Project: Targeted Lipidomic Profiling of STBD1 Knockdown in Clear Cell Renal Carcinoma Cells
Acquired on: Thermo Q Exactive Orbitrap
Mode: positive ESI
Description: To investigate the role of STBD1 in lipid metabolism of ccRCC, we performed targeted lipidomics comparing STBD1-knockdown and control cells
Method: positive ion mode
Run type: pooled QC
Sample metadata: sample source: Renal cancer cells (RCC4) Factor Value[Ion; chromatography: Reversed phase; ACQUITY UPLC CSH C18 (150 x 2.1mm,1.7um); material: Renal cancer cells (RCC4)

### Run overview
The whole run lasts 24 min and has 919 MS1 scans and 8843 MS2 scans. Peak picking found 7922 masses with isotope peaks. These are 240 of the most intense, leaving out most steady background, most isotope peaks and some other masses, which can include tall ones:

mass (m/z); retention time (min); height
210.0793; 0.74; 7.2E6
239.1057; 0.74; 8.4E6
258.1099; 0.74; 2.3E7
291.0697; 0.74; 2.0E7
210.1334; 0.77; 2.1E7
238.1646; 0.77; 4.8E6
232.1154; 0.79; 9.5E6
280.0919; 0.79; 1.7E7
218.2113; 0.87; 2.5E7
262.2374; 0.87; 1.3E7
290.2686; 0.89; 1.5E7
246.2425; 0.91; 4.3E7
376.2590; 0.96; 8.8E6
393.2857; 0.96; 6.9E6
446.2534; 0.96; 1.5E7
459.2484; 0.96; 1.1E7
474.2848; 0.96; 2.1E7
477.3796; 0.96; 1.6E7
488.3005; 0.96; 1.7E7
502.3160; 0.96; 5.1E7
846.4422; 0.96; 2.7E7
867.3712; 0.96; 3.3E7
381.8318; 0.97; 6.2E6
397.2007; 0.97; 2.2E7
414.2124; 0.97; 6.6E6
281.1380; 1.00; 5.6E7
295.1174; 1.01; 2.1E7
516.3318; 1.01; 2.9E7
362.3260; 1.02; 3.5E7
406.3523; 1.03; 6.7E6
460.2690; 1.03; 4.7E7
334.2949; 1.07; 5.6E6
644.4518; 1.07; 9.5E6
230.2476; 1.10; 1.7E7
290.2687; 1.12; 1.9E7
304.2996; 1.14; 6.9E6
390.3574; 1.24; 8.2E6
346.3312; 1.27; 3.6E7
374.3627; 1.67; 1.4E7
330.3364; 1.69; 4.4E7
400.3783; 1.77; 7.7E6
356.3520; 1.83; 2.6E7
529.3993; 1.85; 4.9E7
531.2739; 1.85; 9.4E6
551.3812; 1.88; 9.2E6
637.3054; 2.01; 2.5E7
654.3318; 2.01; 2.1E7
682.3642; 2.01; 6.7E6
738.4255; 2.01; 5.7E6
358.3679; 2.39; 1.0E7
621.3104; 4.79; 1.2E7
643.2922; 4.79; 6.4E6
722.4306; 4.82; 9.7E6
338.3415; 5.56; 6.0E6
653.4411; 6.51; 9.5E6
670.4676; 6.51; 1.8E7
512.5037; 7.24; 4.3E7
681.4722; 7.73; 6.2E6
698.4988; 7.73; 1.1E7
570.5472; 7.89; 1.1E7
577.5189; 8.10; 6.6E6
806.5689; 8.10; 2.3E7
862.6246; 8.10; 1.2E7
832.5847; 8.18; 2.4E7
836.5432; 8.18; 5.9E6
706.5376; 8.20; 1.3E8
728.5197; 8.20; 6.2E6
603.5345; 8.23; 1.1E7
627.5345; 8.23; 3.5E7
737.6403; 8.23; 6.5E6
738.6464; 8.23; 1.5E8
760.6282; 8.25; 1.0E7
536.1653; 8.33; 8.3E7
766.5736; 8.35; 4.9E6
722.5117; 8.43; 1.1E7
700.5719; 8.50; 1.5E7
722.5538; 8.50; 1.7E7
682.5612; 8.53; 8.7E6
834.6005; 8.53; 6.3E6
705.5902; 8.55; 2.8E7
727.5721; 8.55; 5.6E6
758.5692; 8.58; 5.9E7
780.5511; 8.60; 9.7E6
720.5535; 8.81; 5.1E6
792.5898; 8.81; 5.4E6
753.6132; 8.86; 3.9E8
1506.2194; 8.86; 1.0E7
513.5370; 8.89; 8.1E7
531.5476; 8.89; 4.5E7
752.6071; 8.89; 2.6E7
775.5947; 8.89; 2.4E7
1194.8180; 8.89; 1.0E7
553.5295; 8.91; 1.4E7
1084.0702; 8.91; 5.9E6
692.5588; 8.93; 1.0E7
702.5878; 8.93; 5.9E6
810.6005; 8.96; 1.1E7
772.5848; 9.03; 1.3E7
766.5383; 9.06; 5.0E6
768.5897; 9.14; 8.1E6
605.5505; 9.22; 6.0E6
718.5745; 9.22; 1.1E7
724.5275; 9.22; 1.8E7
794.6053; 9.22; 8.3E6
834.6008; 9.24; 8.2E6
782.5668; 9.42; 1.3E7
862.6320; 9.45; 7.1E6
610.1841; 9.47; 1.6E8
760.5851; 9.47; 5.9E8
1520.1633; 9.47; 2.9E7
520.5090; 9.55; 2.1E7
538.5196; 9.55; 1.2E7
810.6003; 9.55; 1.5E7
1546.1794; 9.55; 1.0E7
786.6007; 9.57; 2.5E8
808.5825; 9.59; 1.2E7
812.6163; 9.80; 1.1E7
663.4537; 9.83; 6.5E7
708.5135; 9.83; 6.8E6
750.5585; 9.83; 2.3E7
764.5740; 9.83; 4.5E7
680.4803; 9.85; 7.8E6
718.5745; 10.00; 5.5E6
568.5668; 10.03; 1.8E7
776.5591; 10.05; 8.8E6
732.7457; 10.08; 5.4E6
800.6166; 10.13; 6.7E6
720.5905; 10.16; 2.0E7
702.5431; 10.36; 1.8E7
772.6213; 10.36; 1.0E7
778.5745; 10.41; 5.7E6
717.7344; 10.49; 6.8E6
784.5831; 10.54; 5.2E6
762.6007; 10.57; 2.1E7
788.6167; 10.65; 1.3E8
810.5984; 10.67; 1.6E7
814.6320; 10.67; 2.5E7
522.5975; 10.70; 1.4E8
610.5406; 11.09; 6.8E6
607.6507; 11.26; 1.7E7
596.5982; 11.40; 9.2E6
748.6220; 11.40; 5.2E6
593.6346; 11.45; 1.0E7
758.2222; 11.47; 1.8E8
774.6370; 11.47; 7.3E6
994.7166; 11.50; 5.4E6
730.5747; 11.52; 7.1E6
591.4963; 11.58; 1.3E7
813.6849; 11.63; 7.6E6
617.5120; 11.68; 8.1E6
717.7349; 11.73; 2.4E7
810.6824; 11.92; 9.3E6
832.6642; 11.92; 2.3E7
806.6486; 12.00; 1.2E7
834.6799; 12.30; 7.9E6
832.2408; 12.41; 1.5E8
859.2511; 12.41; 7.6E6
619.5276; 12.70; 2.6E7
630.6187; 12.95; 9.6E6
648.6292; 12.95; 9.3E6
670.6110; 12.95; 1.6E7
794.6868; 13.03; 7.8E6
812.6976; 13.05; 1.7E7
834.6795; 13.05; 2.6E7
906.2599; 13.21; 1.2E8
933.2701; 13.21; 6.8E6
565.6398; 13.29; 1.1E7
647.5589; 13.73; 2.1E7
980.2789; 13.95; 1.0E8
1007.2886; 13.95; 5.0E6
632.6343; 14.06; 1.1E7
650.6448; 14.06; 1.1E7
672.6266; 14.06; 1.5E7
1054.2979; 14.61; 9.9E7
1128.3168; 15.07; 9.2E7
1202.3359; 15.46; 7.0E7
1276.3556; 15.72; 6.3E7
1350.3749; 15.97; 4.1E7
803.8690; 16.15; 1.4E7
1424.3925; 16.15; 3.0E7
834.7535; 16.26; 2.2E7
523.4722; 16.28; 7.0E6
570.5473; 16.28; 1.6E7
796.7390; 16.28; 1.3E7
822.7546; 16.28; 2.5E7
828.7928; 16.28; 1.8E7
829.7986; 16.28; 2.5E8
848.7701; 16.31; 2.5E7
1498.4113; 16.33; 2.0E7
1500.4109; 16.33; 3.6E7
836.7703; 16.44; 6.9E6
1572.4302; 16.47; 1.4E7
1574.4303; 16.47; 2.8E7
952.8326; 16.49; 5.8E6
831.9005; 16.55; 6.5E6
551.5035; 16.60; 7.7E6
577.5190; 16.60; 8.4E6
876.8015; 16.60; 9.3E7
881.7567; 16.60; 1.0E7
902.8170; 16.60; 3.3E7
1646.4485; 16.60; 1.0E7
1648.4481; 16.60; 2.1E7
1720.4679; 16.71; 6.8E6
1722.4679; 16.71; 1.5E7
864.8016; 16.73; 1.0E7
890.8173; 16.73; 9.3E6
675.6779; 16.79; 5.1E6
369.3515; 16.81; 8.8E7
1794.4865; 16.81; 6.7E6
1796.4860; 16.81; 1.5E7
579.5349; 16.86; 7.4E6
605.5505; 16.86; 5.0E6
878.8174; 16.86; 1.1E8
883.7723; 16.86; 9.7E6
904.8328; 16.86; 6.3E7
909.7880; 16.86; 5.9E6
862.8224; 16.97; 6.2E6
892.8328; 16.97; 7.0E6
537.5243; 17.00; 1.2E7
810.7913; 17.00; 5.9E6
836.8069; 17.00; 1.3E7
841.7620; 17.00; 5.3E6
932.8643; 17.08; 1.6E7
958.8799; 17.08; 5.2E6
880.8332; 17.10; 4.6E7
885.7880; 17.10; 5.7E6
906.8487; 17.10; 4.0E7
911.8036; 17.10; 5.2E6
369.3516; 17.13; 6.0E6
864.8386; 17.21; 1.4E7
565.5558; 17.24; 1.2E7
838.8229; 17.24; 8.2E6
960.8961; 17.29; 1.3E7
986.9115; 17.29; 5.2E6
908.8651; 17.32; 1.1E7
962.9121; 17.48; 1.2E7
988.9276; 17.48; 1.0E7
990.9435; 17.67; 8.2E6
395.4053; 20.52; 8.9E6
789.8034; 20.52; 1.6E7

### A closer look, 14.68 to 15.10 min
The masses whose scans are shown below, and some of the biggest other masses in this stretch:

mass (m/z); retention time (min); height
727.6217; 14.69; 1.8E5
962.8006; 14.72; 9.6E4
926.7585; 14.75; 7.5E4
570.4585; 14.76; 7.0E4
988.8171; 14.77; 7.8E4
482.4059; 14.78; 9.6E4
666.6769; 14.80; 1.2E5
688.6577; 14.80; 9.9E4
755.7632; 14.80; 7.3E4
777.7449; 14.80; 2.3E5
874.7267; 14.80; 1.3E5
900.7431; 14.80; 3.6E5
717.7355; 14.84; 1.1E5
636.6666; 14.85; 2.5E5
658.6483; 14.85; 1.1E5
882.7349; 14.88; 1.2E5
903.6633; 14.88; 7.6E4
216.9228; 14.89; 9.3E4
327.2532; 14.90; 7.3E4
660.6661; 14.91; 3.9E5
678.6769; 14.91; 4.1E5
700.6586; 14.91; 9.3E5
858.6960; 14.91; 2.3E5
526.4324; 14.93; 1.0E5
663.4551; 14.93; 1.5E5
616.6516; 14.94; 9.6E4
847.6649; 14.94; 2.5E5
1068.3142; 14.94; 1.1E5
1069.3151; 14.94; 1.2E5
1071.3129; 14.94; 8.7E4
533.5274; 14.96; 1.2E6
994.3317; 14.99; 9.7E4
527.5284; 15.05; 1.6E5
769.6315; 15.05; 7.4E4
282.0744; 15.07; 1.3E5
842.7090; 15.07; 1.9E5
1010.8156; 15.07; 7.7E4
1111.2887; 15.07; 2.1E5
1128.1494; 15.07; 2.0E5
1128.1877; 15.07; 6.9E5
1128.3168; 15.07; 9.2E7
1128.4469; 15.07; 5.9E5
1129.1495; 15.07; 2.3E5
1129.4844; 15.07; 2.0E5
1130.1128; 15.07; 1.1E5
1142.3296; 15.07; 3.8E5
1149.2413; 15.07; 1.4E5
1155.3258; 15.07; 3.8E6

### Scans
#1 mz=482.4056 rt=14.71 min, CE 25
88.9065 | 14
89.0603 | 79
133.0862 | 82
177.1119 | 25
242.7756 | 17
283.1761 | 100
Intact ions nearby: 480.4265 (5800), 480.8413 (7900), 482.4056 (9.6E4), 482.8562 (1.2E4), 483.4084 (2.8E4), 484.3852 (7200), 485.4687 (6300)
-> Likely formula C25H52O7 ([M+NH4]+, ion C25H56NO7+). Class: Organooxygen compounds.
Candidates for C25H52O7 [M+NH4]+, with the chance of each: CCCCCCCCCCCCCOCCOCCOCCOCCOCCOCCO (28%); CCCCCCCCCCCC(C)OCCOCCOCCOCCOCCOCCO (in silico) (6%); none of these (66%)
Fragment ions: m/z 283.1761 C12H27O7+ (loss of C13H29N)

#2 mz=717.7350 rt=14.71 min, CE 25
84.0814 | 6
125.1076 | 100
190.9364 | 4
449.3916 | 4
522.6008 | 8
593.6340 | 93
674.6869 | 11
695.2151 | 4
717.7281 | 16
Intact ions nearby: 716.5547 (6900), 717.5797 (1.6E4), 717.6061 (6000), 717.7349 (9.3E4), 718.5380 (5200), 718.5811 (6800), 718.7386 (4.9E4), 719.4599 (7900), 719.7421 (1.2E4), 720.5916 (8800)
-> By mass alone: 125.1076 C7H13N2+, 84.0814 C5H10N+.

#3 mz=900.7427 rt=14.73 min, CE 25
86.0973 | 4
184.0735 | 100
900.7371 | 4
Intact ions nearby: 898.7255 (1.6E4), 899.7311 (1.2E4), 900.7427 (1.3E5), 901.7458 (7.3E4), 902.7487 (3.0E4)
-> Likely formula C52H102NO8P ([M+H]+, ion C52H103NO8P+). Class: Glycerophospholipids.
Fragment ions: m/z 900.7371 C52H103NO8P+ precursor; m/z 184.0735 C5H15NO4P+; m/z 86.0973 C5H12N+

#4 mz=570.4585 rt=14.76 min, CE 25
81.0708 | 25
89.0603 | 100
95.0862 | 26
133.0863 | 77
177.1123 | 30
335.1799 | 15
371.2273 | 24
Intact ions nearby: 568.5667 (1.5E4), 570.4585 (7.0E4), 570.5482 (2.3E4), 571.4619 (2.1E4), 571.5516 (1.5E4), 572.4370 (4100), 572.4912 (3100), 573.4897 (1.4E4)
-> Likely formula C29H60O9 ([M+NH4]+, ion C29H64NO9+).
Candidates for C29H60O9 [M+NH4]+, with the chance of each: CCCCCCCCCCCC(C)OCCOCCOCCOCCOCCOCCOCCOCCO (26%); CCCCCCCCCCCCCOCCOCCOCCOCCOCCOCCOCCOCCO (14%); CCCCCCCCCCC(CC)OCCOCCOCCOCCOCCOCCOCCOCCO (in silico) (4%); CCCCCCC(CCCCCC)OCCOCCOCCOCCOCCOCCOCCOCCO (in silico) (3%); none of these (53%)
Fragment ions: m/z 177.1123 C8H17O4+; m/z 133.0863 C6H13O3+; m/z 95.0862 C7H11+; m/z 89.0603 C4H9O2+; m/z 81.0708 C6H9+

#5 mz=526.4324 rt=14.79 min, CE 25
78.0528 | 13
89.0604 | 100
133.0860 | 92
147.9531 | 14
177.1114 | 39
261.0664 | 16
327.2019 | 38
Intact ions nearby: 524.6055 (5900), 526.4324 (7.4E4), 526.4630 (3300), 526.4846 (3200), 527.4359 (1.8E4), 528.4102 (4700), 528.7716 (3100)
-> Likely formula C27H56O8 ([M+NH4]+, ion C27H60NO8+). Class: Organooxygen compounds.
Candidates for C27H56O8 [M+NH4]+, with the chance of each: CCCCCCCCCCCCCOCCOCCOCCOCCOCCOCCOCCO (19%); CCCCCCCCCCCC(C)OCCOCCOCCOCCOCCOCCOCCO (in silico) (10%); none of these (71%)
Fragment ions: m/z 327.2019 C14H31O8+ (loss of C13H29N)

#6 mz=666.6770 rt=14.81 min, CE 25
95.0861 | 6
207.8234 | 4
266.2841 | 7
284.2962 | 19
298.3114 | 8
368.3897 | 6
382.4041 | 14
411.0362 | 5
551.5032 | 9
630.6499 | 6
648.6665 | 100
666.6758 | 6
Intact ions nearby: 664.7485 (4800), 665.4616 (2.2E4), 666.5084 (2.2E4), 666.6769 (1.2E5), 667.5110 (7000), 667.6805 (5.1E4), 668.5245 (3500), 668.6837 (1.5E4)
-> Tentatively the lipid Cer 43:0;O2 (C43H87NO3, [M+H]+).
Fragment ions: m/z 666.6758 C43H88NO3+ precursor; m/z 648.6665 C43H86NO2+ (loss of H2O); m/z 368.3897 C24H50NO+; m/z 298.3114 C19H40NO+; m/z 284.2962 C18H38NO+; m/z 95.0861 C7H11+

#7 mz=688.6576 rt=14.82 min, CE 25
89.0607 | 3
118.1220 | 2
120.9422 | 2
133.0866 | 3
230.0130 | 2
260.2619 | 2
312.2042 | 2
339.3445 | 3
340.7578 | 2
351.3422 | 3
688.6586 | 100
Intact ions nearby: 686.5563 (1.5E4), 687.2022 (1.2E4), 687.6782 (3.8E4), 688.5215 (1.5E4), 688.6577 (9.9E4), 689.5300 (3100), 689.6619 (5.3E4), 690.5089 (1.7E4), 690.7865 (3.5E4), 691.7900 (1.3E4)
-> Appears at about the same time as scan 6, and the two masses fit one molecule, C43H87NO3, as [M+H]+ there and [M+Na]+ here. So this ion is probably C43H87NNaO3+.

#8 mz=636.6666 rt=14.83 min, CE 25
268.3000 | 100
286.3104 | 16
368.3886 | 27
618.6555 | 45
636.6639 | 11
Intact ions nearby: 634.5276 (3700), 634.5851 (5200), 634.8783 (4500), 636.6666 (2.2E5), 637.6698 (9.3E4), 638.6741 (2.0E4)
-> The ion is C42H86NO2+.

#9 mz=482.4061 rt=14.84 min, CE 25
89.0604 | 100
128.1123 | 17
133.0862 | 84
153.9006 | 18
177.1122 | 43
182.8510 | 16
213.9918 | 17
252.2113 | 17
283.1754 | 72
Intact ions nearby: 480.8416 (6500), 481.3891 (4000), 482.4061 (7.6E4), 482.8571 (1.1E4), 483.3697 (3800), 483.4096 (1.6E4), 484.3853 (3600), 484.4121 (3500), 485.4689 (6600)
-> Likely formula C25H52O7 ([M+NH4]+, ion C25H56NO7+). Class: Organooxygen compounds.
Candidates for C25H52O7 [M+NH4]+, with the chance of each: CCCCCCCCCCCCCOCCOCCOCCOCCOCCOCCO (28%); CCCCCCCCCCCC(C)OCCOCCOCCOCCOCCOCCO (in silico) (6%); none of these (66%)
Fragment ions: m/z 283.1754 C12H27O7+ (loss of C13H29N)

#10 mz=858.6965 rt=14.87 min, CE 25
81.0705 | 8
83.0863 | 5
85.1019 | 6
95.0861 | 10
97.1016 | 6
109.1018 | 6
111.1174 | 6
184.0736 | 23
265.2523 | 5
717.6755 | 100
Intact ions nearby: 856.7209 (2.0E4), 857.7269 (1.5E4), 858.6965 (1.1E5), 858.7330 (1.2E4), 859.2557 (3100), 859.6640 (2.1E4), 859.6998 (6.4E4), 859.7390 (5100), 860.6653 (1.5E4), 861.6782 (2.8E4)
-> The ion is C49H97NO8P+.

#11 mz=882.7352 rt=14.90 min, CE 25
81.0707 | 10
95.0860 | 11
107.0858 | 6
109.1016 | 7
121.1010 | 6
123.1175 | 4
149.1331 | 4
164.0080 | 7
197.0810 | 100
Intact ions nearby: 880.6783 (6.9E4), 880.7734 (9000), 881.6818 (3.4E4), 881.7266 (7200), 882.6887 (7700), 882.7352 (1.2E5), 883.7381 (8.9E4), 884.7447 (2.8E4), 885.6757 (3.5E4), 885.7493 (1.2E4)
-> [M+NH4]+ of C59H92O4, probably Ubiquinol, COc1c(O)c(C)c(CC=C(C)CCC=C(C)CCC=C(C)CCC=C(C)CCC=C(C)CCC=C(C)CCC=C(C)CCC=C(C)CCC=C(C)CCC=C(C)C)c(O)c1OC. Class: Prenol lipids.
Candidates for C59H92O4 [M+NH4]+, with the chance of each: Ubiquinol, COc1c(O)c(C)c(CC=C(C)CCC=C(C)CCC=C(C)CCC=C(C)CCC=C(C)CCC=C(C)CCC=C(C)CCC=C(C)CCC=C(C)CCC=C(C)C)c(O)c1OC (73%); none of these (27%)
Fragment ions: m/z 197.0810 C10H13O4+ (*Cc1c(C)c(O)c(OC)c(OC)c1O); m/z 149.1331 C11H17+; m/z 123.1175 C9H15+ (*C=C(C)CCC=C(C)C); m/z 121.1010 C9H13+; m/z 109.1016 C8H13+; m/z 107.0858 C8H11+; m/z 95.0860 C7H11+; m/z 81.0707 C6H9+

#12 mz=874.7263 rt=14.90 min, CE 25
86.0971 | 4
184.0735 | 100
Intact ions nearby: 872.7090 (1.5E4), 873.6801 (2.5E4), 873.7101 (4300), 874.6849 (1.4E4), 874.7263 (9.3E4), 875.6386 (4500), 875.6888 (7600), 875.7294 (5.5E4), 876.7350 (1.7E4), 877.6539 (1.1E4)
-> PC 42:0, C50H100NO8P, [M+H]+; phosphatidylcholine by its class-specific fragments.
Fragment ions: m/z 184.0735 C5H15NO4P+; m/z 86.0971 C5H12N+

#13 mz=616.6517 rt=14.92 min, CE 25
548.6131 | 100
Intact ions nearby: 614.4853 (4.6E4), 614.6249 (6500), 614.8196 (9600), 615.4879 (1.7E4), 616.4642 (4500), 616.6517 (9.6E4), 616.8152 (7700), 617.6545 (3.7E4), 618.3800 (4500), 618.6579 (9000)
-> Reads as inorganic or metal-containing ion.

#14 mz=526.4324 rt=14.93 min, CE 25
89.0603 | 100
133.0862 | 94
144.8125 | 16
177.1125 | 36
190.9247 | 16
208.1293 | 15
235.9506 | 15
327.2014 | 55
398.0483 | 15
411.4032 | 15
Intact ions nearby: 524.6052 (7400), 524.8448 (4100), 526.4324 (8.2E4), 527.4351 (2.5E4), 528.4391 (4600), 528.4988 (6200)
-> Likely formula C27H56O8 ([M+NH4]+, ion C27H60NO8+). Class: Organooxygen compounds.
Candidates for C27H56O8 [M+NH4]+, with the chance of each: CCCCCCCCCCCCCOCCOCCOCCOCCOCCOCCOCCO (19%); CCCCCCCCCCCC(C)OCCOCCOCCOCCOCCOCCOCCO (in silico) (10%); none of these (71%)

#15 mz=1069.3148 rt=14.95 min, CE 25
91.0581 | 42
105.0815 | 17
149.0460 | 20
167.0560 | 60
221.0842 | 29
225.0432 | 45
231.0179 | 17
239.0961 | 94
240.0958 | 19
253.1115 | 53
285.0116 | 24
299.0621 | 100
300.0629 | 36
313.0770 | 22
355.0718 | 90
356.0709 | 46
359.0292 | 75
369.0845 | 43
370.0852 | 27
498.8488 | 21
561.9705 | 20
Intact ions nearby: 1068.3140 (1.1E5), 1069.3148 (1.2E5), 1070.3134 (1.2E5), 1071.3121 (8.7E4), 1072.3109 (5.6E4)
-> Reads as siloxane background ion.

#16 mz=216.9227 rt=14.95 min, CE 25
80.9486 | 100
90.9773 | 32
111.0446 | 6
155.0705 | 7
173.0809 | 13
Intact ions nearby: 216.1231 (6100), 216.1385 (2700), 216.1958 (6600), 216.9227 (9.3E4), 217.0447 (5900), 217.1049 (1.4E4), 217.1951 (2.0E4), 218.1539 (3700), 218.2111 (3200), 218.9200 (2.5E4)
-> Reads as salt cluster ion (C2H2O4ClNa4+).

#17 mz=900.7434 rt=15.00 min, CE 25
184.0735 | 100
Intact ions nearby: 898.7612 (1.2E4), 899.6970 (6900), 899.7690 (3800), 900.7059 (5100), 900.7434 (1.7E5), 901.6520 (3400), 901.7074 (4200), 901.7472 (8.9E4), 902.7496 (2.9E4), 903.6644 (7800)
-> Likely formula C52H102NO8P ([M+H]+, ion C52H103NO8P+). Class: Glycerophospholipids.
Fragment ions: m/z 184.0735 C5H15NO4P+

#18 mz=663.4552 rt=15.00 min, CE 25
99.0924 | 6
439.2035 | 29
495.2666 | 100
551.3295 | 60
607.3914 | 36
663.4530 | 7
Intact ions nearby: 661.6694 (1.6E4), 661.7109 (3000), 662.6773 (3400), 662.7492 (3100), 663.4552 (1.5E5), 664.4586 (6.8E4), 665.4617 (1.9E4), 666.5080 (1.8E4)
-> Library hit: Tris(2,4-di-tert-butylphenyl)phosphate; C42H63O4P; [M+H]+; CC(C)(C)c1ccc(OP(=O)(Oc2ccc(C(C)(C)C)cc2C(C)(C)C)Oc2ccc(C(C)(C)C)cc2C(C)(C)C)c(C(C)(C)C)c1. Regioisomers cannot be ruled out by MS2. Belongs to Organic acids and derivatives / Organic phosphoric acids and derivatives.
Fragment ions: m/z 663.4530 C42H64O4P+ precursor; m/z 551.3295 C34H48O4P+ (loss of C8H16); m/z 495.2666 C30H40O4P+ (loss of C12H24)

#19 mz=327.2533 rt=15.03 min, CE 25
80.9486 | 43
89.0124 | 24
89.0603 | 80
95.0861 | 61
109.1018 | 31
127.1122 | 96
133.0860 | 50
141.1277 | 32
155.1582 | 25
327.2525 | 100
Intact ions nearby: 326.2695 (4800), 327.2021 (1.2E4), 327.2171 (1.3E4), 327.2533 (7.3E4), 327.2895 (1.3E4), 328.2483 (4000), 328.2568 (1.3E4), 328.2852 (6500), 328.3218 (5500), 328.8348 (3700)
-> The ion is C19H35O4+.
Fragment ions: m/z 327.2525 C19H35O4+ precursor; m/z 141.1277 C9H17O+ (loss of C10H18O3); m/z 127.1122 C8H15O+; m/z 109.1018 C8H13+; m/z 95.0861 C7H11+

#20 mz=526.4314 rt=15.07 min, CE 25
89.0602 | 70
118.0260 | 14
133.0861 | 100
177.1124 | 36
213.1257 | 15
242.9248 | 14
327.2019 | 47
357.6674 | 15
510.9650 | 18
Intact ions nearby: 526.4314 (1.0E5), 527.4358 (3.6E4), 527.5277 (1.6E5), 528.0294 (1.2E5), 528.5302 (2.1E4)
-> Likely formula C27H56O8 ([M+NH4]+, ion C27H60NO8+). Class: Organooxygen compounds.
Candidates for C27H56O8 [M+NH4]+, with the chance of each: CCCCCCCCCCCCCOCCOCCOCCOCCOCCOCCOCCO (19%); CCCCCCCCCCCC(C)OCCOCCOCCOCCOCCOCCOCCO (in silico) (10%); none of these (71%)
Fragment ions: m/z 327.2019 C14H31O8+ (loss of C13H29N)

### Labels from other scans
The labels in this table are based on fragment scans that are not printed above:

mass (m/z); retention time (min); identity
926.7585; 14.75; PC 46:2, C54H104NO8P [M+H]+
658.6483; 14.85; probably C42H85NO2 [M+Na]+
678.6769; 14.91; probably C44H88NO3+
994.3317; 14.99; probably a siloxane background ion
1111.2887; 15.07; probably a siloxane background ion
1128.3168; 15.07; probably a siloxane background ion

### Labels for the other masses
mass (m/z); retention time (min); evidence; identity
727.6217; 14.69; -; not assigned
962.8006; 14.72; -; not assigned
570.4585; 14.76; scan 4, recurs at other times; probably C29H60O9 [M+NH4]+ (perhaps background, or a peak's tail)
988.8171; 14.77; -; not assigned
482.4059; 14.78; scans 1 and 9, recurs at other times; probably C25H52O7 [M+NH4]+ (perhaps background, or a peak's tail)
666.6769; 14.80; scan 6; tentatively Cer 43:0;O2, C43H87NO3 [M+H]+
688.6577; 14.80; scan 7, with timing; probably [M+Na]+ of the molecule that gives 666.6769 (tentatively Cer 43:0;O2)
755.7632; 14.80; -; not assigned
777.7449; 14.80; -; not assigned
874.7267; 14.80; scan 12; PC 42:0, C50H100NO8P [M+H]+
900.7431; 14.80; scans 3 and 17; probably C52H102NO8P [M+H]+
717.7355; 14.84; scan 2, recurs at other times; not assigned (perhaps background, or a peak's tail)
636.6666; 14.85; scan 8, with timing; probably [M+H]+ of the molecule that gives 658.6483 (C42H85NO2)
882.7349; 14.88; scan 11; likely Ubiquinol, C59H92O4 [M+NH4]+
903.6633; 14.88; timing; probably [M+K]+ of the molecule that gives 882.7349 (likely Ubiquinol)
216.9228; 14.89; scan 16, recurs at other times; probably a salt cluster ion (perhaps background, or a peak's tail)
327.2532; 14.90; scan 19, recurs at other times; C19H35O4+ (perhaps background, or a peak's tail)
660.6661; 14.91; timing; probably [M+H-H2O]+ of the molecule that gives 678.6769 (C44H87NO3)
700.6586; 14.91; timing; probably [M+Na]+ of the molecule that gives 678.6769 (C44H87NO3)
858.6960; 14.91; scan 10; probably C49H97NO8P+
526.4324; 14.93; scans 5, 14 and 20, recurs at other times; probably C27H56O8 [M+NH4]+ (perhaps background, or a peak's tail)
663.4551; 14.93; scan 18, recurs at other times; putatively Tris(2,4-di-tert-butylphenyl)phosphate, C42H63O4P [M+H]+, usually a lab contaminant (perhaps background, or a peak's tail)
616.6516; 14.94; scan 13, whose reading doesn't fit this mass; not assigned
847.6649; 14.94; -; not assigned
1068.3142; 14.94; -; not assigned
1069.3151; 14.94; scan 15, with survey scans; probably an isotope peak of 1068.3142
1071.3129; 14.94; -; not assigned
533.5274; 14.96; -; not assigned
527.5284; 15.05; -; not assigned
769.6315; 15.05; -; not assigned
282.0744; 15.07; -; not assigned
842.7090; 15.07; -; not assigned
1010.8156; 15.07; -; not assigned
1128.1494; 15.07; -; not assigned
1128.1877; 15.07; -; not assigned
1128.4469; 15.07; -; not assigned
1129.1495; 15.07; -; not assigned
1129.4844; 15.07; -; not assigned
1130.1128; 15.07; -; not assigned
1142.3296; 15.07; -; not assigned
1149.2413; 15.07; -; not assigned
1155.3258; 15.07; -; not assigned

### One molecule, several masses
- At 14.80 min, 2 masses probably come from one molecule, tentatively Cer 43:0;O2 (C43H87NO3): 666.6769 [M+H]+ and 688.6577 [M+Na]+.
- At 14.85 min, 2 masses probably come from one molecule, C42H85NO2: 658.6483 [M+Na]+ and 636.6666 [M+H]+.
- At 14.88 min, 2 masses probably come from one molecule, likely Ubiquinol (C59H92O4): 882.7349 [M+NH4]+ and 903.6633 [M+K]+.
- At 14.91 min, 3 masses probably come from one molecule, C44H87NO3: 678.6769 [M+H]+, 700.6586 [M+Na]+ and 660.6661 [M+H-H2O]+.